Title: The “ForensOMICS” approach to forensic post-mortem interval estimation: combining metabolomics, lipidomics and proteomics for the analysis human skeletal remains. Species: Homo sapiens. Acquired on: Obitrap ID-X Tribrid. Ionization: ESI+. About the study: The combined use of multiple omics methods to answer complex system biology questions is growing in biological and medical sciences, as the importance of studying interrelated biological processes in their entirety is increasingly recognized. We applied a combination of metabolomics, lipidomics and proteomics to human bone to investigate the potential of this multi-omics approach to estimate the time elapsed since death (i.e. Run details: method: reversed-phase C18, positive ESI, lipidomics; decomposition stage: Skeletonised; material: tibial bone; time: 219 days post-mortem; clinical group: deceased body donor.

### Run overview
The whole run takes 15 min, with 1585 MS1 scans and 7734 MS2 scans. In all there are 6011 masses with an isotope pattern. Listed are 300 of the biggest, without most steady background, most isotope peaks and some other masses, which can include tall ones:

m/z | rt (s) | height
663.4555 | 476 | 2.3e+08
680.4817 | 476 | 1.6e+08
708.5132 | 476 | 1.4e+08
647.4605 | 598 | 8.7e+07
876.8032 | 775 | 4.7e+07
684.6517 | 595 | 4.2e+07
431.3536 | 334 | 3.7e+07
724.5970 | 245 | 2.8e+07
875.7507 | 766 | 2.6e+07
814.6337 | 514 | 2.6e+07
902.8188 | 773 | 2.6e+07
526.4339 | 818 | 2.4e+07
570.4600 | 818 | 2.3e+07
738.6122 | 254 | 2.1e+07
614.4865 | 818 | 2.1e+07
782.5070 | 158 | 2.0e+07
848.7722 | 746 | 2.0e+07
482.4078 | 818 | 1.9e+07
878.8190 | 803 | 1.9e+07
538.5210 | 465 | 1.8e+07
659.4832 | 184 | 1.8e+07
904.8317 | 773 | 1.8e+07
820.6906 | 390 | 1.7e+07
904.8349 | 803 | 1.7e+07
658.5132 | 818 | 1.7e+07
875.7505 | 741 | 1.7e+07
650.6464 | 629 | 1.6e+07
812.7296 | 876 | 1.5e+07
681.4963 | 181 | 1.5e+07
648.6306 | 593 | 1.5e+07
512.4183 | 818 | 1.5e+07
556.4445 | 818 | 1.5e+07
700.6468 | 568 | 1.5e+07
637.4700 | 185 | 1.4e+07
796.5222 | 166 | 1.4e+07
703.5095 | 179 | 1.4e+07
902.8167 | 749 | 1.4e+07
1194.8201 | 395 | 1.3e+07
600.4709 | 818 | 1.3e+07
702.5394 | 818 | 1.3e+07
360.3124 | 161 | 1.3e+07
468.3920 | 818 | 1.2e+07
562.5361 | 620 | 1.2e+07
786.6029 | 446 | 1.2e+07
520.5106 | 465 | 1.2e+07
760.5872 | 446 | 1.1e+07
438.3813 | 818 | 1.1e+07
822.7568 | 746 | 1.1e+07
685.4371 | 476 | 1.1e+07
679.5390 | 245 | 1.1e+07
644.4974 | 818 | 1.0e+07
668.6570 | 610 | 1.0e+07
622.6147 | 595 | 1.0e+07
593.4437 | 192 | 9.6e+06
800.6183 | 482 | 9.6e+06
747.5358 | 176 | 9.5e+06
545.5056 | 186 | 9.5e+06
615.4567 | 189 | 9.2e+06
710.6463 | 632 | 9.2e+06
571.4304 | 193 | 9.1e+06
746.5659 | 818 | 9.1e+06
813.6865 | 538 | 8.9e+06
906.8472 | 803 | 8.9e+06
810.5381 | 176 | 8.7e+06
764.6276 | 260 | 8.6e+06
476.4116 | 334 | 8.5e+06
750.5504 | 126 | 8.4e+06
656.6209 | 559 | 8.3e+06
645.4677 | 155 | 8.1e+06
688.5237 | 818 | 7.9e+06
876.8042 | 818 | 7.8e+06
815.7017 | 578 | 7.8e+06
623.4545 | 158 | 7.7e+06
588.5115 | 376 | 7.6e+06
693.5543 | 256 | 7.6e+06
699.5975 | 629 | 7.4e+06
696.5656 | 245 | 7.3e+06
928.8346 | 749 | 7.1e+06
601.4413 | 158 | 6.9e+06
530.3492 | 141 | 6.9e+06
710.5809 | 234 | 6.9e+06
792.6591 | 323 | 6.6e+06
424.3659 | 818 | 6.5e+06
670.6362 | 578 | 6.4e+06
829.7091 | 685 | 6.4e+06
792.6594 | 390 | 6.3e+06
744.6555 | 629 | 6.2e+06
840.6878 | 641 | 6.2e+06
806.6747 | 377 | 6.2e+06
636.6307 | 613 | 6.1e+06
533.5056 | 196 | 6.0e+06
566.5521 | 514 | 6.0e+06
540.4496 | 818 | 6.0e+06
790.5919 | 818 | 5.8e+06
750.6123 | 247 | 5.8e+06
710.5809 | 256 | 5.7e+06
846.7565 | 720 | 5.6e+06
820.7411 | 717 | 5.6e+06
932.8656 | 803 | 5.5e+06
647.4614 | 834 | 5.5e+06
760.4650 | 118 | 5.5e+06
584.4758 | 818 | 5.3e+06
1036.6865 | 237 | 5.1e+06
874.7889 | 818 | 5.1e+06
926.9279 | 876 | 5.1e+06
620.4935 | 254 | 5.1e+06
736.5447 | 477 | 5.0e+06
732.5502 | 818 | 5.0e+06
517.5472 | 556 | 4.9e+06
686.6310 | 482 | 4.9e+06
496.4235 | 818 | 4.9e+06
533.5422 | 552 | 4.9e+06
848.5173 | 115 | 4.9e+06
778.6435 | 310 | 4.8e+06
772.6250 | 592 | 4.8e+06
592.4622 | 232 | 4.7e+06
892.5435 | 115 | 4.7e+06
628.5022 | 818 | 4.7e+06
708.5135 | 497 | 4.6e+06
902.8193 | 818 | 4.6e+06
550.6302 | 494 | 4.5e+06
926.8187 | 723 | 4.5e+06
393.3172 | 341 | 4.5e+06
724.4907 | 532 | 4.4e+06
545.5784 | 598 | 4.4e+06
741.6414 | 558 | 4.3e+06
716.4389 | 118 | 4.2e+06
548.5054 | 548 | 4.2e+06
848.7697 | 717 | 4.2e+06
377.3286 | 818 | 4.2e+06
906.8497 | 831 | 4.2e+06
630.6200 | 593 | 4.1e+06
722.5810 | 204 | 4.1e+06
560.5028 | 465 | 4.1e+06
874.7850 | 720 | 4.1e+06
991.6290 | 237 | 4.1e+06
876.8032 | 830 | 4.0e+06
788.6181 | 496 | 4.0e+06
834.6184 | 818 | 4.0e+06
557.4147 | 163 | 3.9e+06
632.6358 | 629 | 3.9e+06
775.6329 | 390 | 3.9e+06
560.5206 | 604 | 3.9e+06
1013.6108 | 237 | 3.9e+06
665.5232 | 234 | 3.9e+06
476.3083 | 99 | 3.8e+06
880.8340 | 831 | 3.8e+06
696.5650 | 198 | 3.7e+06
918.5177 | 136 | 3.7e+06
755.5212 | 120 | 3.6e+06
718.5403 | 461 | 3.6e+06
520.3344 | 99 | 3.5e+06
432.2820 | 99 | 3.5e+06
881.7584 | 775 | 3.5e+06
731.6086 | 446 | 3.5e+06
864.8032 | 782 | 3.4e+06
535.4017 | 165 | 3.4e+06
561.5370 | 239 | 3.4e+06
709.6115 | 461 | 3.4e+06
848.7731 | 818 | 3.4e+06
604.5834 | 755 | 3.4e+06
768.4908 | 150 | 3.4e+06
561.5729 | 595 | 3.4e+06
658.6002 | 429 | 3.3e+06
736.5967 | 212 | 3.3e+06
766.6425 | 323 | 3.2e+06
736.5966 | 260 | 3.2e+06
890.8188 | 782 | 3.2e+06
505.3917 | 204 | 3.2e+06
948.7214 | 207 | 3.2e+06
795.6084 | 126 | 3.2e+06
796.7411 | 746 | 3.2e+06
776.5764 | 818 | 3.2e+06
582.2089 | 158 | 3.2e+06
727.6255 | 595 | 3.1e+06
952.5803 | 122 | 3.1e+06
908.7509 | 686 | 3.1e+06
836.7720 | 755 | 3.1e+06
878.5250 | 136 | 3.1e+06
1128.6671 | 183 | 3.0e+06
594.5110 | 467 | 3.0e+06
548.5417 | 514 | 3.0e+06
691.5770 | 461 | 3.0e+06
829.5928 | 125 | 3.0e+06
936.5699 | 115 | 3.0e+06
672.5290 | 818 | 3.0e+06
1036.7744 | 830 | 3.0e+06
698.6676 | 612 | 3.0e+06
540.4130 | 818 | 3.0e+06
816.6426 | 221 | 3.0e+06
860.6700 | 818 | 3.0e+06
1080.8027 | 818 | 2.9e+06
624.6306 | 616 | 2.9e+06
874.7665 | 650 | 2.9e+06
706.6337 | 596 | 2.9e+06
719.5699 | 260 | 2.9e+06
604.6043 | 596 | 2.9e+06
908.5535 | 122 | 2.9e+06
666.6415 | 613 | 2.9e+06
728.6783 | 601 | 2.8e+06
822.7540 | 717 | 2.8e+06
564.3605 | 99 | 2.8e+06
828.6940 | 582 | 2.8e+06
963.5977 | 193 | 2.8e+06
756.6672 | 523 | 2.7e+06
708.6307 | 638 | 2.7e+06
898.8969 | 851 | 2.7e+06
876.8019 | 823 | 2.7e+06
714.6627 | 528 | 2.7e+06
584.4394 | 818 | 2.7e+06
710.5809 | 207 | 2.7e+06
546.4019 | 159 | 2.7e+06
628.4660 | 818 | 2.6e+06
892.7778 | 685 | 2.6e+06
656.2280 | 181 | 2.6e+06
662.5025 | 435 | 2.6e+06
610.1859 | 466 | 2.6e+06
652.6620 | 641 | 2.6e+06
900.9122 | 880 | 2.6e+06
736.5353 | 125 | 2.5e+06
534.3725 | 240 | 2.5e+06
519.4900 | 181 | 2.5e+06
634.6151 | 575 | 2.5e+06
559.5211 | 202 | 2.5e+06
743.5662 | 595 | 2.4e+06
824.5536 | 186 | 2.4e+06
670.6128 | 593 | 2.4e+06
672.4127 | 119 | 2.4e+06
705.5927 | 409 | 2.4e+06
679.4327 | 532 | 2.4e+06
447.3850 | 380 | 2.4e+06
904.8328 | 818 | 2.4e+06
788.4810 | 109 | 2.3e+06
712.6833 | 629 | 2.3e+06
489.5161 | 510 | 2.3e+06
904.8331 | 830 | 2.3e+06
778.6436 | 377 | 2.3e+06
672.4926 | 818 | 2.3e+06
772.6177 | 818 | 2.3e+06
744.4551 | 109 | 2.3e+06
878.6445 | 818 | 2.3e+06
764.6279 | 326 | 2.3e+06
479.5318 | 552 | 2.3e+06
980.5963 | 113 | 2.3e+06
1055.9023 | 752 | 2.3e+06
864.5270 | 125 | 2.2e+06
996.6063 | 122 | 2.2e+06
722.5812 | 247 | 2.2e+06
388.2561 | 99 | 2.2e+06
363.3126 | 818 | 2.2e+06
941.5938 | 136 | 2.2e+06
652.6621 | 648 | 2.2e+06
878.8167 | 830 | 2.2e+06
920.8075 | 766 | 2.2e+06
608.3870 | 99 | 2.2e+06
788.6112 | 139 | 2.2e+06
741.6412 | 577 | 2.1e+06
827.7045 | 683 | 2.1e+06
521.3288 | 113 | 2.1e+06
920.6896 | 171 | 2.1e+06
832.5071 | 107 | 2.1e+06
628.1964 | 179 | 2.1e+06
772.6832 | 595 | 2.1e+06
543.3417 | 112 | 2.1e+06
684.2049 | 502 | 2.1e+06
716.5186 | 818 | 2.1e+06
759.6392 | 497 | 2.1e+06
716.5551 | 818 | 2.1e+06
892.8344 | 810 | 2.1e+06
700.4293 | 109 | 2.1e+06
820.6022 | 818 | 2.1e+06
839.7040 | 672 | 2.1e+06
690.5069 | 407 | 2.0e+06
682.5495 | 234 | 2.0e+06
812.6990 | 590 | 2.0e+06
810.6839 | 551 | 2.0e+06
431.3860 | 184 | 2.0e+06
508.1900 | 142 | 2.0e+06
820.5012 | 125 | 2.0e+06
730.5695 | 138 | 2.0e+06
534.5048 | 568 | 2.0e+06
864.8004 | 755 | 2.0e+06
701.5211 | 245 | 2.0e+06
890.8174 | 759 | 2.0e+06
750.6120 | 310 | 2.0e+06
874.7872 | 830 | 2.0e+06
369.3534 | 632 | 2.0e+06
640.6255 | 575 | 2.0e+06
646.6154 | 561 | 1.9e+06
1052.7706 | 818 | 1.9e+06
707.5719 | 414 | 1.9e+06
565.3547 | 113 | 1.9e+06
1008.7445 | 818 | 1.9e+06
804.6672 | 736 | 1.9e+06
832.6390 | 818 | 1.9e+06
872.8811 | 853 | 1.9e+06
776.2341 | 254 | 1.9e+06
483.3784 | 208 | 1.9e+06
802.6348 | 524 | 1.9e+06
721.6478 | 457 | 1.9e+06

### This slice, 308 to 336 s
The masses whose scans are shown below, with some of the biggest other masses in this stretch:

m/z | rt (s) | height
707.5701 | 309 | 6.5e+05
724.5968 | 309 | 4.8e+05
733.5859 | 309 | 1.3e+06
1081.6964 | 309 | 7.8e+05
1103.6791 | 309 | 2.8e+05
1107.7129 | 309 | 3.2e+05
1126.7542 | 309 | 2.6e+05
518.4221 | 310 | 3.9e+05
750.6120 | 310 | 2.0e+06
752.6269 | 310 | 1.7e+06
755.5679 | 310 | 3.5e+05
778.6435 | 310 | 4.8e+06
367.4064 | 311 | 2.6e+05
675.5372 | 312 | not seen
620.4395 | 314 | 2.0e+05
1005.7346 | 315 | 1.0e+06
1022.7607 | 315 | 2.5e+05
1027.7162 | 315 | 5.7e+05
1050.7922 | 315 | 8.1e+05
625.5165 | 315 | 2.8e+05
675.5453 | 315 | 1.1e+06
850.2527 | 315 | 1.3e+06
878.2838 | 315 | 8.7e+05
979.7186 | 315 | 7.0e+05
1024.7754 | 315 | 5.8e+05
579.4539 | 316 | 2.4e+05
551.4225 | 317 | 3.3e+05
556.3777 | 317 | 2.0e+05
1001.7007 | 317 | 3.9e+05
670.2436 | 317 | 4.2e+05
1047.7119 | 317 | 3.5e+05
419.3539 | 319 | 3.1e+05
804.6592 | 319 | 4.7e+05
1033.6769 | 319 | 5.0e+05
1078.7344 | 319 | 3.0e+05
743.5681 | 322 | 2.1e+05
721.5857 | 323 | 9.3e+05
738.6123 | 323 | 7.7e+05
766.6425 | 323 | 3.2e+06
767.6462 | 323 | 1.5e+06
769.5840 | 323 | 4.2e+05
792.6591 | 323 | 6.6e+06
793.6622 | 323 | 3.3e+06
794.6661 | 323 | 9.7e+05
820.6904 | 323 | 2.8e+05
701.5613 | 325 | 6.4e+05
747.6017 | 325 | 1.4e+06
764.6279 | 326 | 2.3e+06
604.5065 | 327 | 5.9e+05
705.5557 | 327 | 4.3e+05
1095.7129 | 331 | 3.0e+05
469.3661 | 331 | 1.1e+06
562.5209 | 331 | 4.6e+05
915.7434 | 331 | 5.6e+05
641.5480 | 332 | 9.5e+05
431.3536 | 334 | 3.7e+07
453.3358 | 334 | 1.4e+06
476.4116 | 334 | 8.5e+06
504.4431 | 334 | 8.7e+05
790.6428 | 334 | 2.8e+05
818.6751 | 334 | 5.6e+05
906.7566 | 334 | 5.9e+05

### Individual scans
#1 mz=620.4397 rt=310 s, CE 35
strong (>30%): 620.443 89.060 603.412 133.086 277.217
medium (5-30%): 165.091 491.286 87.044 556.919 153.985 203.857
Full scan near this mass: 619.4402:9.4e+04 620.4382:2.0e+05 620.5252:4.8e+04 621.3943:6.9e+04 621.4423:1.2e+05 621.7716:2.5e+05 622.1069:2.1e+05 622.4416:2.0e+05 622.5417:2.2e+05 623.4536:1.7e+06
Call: Mass differences fit NH3 to 603.412. Small ions: 89.060 C4H9O2+, 87.044 C4H7O2+. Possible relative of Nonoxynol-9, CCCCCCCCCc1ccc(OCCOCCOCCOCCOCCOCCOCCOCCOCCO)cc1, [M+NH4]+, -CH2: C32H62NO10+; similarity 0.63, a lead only.

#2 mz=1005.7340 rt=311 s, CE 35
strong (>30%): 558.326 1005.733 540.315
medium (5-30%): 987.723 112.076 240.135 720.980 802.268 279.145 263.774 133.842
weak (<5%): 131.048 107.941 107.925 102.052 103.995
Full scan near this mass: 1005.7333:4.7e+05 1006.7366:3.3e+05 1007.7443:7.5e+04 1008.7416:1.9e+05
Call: Mass differences fit H2O to 987.723. Small ions: 112.076 C6H10NO+.

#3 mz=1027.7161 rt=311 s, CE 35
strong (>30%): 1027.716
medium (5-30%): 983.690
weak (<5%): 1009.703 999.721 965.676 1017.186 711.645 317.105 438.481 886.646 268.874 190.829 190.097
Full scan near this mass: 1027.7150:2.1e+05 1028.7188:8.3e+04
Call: Mass differences fit H2O to 1009.703, CO to 999.721.

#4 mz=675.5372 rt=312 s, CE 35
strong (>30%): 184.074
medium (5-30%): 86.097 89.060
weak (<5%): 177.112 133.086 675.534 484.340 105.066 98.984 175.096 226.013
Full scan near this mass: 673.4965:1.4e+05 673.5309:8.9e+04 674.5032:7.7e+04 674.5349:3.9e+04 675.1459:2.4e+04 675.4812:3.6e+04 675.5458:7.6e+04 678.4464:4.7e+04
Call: Small ions: 89.060 C4H9O2+, 86.097 C5H12N+.

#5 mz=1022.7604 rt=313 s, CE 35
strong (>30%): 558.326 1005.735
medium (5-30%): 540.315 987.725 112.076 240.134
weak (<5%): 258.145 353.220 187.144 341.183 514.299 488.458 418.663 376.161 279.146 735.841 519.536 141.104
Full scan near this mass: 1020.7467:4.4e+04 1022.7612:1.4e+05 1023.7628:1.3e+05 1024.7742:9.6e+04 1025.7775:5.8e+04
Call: Mass differences fit NH3 to 1005.735. Small ions: 112.076 C6H10NO+.

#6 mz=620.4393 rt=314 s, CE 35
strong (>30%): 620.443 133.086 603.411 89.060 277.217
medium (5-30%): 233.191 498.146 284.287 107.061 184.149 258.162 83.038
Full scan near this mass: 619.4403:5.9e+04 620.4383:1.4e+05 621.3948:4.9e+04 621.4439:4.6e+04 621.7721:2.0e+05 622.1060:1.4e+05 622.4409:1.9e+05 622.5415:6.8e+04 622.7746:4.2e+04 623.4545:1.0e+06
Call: Mass differences fit NH3 to 603.411. Small ions: 89.060 C4H9O2+.

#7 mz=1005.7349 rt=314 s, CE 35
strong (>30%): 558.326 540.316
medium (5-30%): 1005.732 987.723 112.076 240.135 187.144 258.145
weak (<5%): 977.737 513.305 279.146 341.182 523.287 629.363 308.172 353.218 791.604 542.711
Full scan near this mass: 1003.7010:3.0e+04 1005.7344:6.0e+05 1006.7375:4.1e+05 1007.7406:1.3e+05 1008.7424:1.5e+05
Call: Mass differences fit H2O to 987.723. Small ions: 112.076 C6H10NO+.

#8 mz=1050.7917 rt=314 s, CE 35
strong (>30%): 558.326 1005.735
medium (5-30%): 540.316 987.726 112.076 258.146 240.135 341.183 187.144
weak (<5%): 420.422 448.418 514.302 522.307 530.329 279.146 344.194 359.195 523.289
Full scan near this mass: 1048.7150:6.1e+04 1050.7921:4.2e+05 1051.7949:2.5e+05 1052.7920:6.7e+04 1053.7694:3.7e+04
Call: Mass differences fit C2H7N to 1005.735. Small ions: 112.076 C6H10NO+.

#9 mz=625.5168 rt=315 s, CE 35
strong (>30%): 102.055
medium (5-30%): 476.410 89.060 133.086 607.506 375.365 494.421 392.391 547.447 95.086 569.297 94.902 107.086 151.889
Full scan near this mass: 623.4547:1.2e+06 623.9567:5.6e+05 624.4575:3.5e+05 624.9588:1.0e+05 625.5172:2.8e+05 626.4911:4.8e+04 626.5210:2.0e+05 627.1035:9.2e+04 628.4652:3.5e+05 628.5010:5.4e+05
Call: Tentative composition C36H69N2O6+. (p = 0.73).
Annotated peaks:
  95.086 C7H11+
  102.055 C4H8NO2+
  107.086 C8H11+
  476.410 C30H54NO3+
  494.421 C30H56NO4+
  547.447 C33H59N2O4+
  607.506 C36H67N2O5+

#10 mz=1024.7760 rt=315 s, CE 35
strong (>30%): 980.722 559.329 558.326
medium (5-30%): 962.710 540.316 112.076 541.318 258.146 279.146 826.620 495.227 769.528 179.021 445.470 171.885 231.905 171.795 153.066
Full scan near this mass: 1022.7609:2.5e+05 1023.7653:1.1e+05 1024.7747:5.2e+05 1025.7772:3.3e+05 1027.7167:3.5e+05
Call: Small ions: 153.066 C7H9N2O2+, 112.076 C6H10NO+.

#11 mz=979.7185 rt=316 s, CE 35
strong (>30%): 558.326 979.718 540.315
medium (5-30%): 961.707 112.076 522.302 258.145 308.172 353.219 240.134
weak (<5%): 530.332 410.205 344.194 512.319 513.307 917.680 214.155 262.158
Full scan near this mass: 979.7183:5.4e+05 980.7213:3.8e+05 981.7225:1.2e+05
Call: Mass differences fit H2O to 961.707. Small ions: 112.076 C6H10NO+.

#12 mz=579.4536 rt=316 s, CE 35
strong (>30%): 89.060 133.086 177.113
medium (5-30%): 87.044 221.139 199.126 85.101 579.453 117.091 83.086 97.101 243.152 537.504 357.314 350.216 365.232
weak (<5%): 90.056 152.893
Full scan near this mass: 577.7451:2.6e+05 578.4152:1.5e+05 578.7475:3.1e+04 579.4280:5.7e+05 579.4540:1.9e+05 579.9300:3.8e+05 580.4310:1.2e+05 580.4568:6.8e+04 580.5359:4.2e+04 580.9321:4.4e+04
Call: Small ions: 117.091 C6H13O2+, 97.101 C7H13+, 89.060 C4H9O2+, 87.044 C4H7O2+, 85.101 C6H13+, 83.086 C6H11+. The spectrum may be mixed.

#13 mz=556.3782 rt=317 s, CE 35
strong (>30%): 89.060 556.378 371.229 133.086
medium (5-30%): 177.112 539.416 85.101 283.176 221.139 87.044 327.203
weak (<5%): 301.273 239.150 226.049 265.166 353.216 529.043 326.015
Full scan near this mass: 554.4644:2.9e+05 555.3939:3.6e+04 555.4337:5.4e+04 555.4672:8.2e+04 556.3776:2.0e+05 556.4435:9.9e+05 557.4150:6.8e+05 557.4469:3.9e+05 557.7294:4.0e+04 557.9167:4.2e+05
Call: [M+Na]+ of C35H51NO3; a weak lead is CC(C)CCCC(C)C1CCC2C3CCC4CC(=O)C(C5(O)C(=O)Nc6ccccc65)CC4(C)C3CCC12C or something close to it. Another ion of the same compound would help confirm this. (p = 0.50) The spectrum may be mixed.
Annotated peaks:
  85.101 C6H13+
  87.044 C4H7O2+
  301.273 C18H37O3+
  556.378 C35H51NNaO3+ precursor

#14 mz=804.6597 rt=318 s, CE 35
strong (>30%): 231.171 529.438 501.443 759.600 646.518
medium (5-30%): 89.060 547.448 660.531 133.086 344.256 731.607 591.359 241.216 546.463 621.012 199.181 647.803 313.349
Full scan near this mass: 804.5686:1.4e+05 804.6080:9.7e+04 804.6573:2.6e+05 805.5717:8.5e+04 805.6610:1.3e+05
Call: Mass differences fit C2H7N to 759.600. Small ions: 89.060 C4H9O2+.

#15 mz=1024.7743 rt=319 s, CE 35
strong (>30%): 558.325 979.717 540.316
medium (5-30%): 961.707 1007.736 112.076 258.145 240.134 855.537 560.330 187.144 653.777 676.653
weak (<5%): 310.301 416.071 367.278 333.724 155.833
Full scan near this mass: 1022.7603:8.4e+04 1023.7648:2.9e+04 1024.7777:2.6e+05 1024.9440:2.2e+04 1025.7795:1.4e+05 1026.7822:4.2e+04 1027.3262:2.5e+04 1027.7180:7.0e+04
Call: Mass differences fit C2H7N to 979.717. Small ions: 112.076 C6H10NO+.

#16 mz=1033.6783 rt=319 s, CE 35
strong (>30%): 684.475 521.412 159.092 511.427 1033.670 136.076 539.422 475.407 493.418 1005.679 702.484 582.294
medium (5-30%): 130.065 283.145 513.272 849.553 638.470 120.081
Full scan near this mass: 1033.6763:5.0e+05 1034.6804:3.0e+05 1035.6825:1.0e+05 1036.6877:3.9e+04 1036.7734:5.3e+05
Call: Small ions: 159.092 C10H11N2+, 136.076 C8H10NO+, 130.065 C9H8N+, 120.081 C8H10N+.

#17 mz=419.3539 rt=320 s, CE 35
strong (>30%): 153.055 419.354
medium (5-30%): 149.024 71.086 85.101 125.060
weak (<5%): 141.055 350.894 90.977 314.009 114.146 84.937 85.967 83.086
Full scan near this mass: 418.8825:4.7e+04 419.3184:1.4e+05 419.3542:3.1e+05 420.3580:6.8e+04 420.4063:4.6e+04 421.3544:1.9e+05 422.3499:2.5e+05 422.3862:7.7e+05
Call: Ion C27H47O3+, likely [M+H]+ of C27H46O3; structure open. (p = 0.86).
Annotated peaks:
  71.086 C5H11+
  85.101 C6H13+
  125.060 C7H9O2+
  141.055 C7H9O3+
  153.055 C8H9O3+
  419.354 C27H47O3+ precursor
Candidates for C27H46O3 [M+H]+, with the chance of each:
  CCCCCCCCCCCCCCCCCCCCC1=CC(=O)C=C(OC)C1=O (in silico): 0.08
  COc1c(O)cc(O)cc1CCC(C)CCCC(C)CCCC(C)CCC=C(C)C: 0.04
  none of these: 0.88

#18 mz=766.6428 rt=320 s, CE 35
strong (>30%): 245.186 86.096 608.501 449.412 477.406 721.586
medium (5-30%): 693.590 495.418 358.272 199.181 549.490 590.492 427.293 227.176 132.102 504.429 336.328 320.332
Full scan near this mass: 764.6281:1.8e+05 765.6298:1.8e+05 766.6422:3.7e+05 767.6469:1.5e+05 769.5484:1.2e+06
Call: Small ions: 132.102 C6H14NO2+, 86.096 C5H12N+.

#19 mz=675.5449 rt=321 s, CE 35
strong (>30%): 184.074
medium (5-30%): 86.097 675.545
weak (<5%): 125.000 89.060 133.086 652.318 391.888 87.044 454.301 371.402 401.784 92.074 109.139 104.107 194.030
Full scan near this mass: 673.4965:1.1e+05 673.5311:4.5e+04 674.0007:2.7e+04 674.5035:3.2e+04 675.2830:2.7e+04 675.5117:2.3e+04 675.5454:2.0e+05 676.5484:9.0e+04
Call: Fragments are those of a sphingomyelin. Mass fits SM 32:1;O2, C37H75N2O6P, as [M+H]+. Sum composition; the individual chains are not resolved.
Annotated peaks:
  86.097 C5H12N+
  184.074 C5H15NO4P+
  675.545 C37H76N2O6P+ precursor

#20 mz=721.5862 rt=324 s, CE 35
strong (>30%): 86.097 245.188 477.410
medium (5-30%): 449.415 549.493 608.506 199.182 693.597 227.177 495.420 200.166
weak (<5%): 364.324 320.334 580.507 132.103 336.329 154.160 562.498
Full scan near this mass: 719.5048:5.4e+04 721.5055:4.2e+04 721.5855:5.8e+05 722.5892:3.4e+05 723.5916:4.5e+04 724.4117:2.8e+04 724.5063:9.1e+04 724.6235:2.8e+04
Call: Ion C41H77N4O6+, likely [M+H]+ of C41H76N4O6; structure open. (p = 0.74).
Annotated peaks:
  86.097 C5H12N+
  132.103 C6H14NO2+
  245.188 C15H23N3+•
  608.506 C40H66NO3+
Candidates for C41H76N4O6 [M+H]+, with the chance of each:
  CC(C)CCCCCCCCCCCC1CC(=O)NC(CC(C)C)C(=O)NC(CC(C)C)C(=O)NC(CC(C)C)C(=O)NC(CC(C)C)C(=O)O1 (in silico): 0.09
  CCCCCCCCCCCCCCC1CC(=O)NC(CC(C)C)C(=O)NC(CC(C)C)C(=O)NC(CC(C)C)C(=O)NC(CC(C)C)C(=O)O1 (in silico): 0.06
  none of these: 0.85

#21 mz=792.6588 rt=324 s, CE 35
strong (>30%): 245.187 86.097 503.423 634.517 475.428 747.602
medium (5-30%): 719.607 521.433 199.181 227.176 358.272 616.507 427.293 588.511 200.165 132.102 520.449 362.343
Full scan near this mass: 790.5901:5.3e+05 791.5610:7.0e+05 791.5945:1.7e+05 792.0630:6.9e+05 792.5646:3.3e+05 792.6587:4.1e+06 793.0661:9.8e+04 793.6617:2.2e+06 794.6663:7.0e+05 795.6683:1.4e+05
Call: Small ions: 132.102 C6H14NO2+, 86.097 C5H12N+.

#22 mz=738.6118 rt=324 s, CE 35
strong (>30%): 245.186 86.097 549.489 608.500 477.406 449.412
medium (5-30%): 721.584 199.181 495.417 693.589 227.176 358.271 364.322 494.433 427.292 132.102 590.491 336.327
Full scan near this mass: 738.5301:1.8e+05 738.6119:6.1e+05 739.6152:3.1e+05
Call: Tentative composition C41H80N5O6+. (p = 0.52).
Annotated peaks:
  86.097 C5H12N+
  132.102 C6H14NO2+
  199.181 C11H23N2O+
  227.176 C12H23N2O2+
  245.186 C12H25N2O3+
  336.327 C22H42NO+
  358.271 C18H36N3O4+
  364.322 C23H42NO2+
  427.292 C21H39N4O5+
  449.412 C28H53N2O2+
  477.406 C29H53N2O3+
  494.433 C29H56N3O3+
  495.417 C29H55N2O4+
  549.489 C35H65O4+
  590.491 C35H64N3O4+
  608.500 C35H66N3O5+
  693.589 C40H77N4O5+
  721.584 C41H77N4O6+

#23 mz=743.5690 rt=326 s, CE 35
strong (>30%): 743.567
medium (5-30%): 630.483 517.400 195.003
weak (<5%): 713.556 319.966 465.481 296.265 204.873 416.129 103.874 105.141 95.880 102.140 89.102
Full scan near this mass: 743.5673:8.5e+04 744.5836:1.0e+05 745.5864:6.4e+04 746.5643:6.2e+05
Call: Comes out with scan 20, and the two masses fit one molecule, C41H76N4O6, as [M+H]+ there and [M+Na]+ here. That would make the ion C41H76N4NaO6+.
Annotated peaks:
  517.400 C31H53N2O4+
  713.556 C40H74N4NaO5+
  743.567 C41H76N4NaO6+ precursor

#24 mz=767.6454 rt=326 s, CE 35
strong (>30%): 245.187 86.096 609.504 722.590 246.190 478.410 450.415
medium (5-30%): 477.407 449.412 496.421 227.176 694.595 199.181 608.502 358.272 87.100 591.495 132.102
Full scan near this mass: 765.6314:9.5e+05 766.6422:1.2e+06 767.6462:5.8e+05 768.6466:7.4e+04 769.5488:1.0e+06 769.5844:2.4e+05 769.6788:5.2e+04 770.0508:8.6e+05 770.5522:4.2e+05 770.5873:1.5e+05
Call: Small ions: 132.102 C6H14NO2+, 86.096 C5H12N+.

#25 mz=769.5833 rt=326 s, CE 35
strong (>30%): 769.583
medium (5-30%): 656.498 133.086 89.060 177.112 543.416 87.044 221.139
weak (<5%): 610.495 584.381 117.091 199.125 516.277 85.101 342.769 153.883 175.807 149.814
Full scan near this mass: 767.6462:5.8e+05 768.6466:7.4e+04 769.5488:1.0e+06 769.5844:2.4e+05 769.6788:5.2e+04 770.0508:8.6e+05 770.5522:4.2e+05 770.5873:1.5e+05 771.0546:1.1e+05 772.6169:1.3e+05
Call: Small ions: 117.091 C6H13O2+, 89.060 C4H9O2+, 87.044 C4H7O2+, 85.101 C6H13+. The spectrum may be mixed.

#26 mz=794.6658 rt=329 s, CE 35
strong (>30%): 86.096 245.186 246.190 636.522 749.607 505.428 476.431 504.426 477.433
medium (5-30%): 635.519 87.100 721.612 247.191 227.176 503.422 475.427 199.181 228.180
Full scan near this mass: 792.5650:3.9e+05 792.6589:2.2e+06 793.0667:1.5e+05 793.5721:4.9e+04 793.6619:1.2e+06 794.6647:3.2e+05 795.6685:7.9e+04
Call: Mass differences fit C2H7N to 749.607. Small ions: 86.096 C5H12N+.

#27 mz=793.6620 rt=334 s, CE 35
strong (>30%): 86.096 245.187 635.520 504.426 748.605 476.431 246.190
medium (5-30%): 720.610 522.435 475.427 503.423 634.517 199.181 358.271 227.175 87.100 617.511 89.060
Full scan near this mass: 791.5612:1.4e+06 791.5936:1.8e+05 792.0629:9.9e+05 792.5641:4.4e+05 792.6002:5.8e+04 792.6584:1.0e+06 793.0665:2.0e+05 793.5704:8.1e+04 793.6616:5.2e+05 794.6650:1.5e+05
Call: Mass differences fit C2H7N to 748.605. Small ions: 89.060 C4H9O2+, 86.096 C5H12N+.

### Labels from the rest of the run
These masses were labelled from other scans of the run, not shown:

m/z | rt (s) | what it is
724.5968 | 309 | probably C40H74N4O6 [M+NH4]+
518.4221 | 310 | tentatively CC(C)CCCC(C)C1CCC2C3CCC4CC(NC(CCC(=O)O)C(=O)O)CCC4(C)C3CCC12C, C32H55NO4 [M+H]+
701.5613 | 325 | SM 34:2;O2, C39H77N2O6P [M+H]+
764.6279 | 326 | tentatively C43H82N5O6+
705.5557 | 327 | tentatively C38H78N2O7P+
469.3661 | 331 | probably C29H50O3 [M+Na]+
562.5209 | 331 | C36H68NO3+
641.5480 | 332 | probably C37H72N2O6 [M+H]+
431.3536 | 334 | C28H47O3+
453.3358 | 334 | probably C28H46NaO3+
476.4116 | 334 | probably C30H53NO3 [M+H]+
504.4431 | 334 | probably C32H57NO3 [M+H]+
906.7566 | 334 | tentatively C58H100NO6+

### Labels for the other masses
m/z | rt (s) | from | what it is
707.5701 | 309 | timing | probably [M+H]+ of the molecule that gives 724.5968 (C40H74N4O6)
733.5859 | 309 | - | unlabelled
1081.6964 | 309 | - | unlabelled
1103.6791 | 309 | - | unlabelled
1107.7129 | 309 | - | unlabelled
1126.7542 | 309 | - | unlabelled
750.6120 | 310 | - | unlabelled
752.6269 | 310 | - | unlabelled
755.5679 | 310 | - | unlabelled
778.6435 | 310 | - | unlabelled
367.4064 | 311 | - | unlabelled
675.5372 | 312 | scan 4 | unlabelled
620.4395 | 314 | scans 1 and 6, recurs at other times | unlabelled (perhaps background, or a peak's tail)
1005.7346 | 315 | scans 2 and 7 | unlabelled
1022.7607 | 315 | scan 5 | unlabelled
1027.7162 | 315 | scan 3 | unlabelled
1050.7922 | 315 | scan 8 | unlabelled
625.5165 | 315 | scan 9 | tentatively C36H69N2O6+
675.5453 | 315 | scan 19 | SM 32:1;O2, C37H75N2O6P [M+H]+
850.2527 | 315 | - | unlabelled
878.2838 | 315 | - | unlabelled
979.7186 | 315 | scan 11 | unlabelled
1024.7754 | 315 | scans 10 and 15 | unlabelled
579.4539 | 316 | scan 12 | unlabelled
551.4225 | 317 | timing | probably [M+NH4]+ of the molecule that gives 556.3777 (C35H51NO3)
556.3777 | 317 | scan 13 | tentatively CC(C)CCCC(C)C1CCC2C3CCC4CC(=O)C(C5(O)C(=O)Nc6ccccc65)CC4(C)C3CCC12C or an isomer, C35H51NO3 [M+Na]+ (the spectrum may be mixed)
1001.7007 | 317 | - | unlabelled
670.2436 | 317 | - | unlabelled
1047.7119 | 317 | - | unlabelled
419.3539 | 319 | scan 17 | probably C27H46O3 [M+H]+
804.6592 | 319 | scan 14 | unlabelled
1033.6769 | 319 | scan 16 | unlabelled
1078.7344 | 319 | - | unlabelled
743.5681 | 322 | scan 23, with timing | probably [M+Na]+ of the molecule that gives 721.5857 (C41H76N4O6)
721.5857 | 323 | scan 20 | probably C41H76N4O6 [M+H]+
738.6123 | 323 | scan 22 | tentatively C41H80N5O6+
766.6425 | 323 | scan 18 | unlabelled
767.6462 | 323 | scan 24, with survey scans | probably an isotope peak of 766.6425
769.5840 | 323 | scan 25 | unlabelled
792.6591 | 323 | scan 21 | unlabelled
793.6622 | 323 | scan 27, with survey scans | probably an isotope peak of 792.6591
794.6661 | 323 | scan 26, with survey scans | probably an isotope peak of 792.6591
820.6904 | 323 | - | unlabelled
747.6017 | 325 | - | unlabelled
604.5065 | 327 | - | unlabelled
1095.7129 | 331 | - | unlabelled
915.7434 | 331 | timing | probably [2M+Na]+ of the molecule that gives 469.3661 (C29H50O3)
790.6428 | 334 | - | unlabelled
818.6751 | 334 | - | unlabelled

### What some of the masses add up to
- At 309 s, 2 masses probably come from one molecule, C40H74N4O6: 724.5968 [M+NH4]+ and 707.5701 [M+H]+.
- At 317 s, 2 masses probably come from one molecule, tentatively CC(C)CCCC(C)C1CCC2C3CCC4CC(=O)C(C5(O)C(=O)Nc6ccccc65)CC4(C)C3CCC12C or an isomer (C35H51NO3): 556.3777 [M+Na]+ and 551.4225 [M+NH4]+.
- At 323 s, 2 masses probably come from one molecule, C41H76N4O6: 721.5857 [M+H]+ and 743.5681 [M+Na]+.
- At 331 s, 2 masses probably come from one molecule, C29H50O3: 469.3661 [M+Na]+ and 915.7434 [2M+Na]+.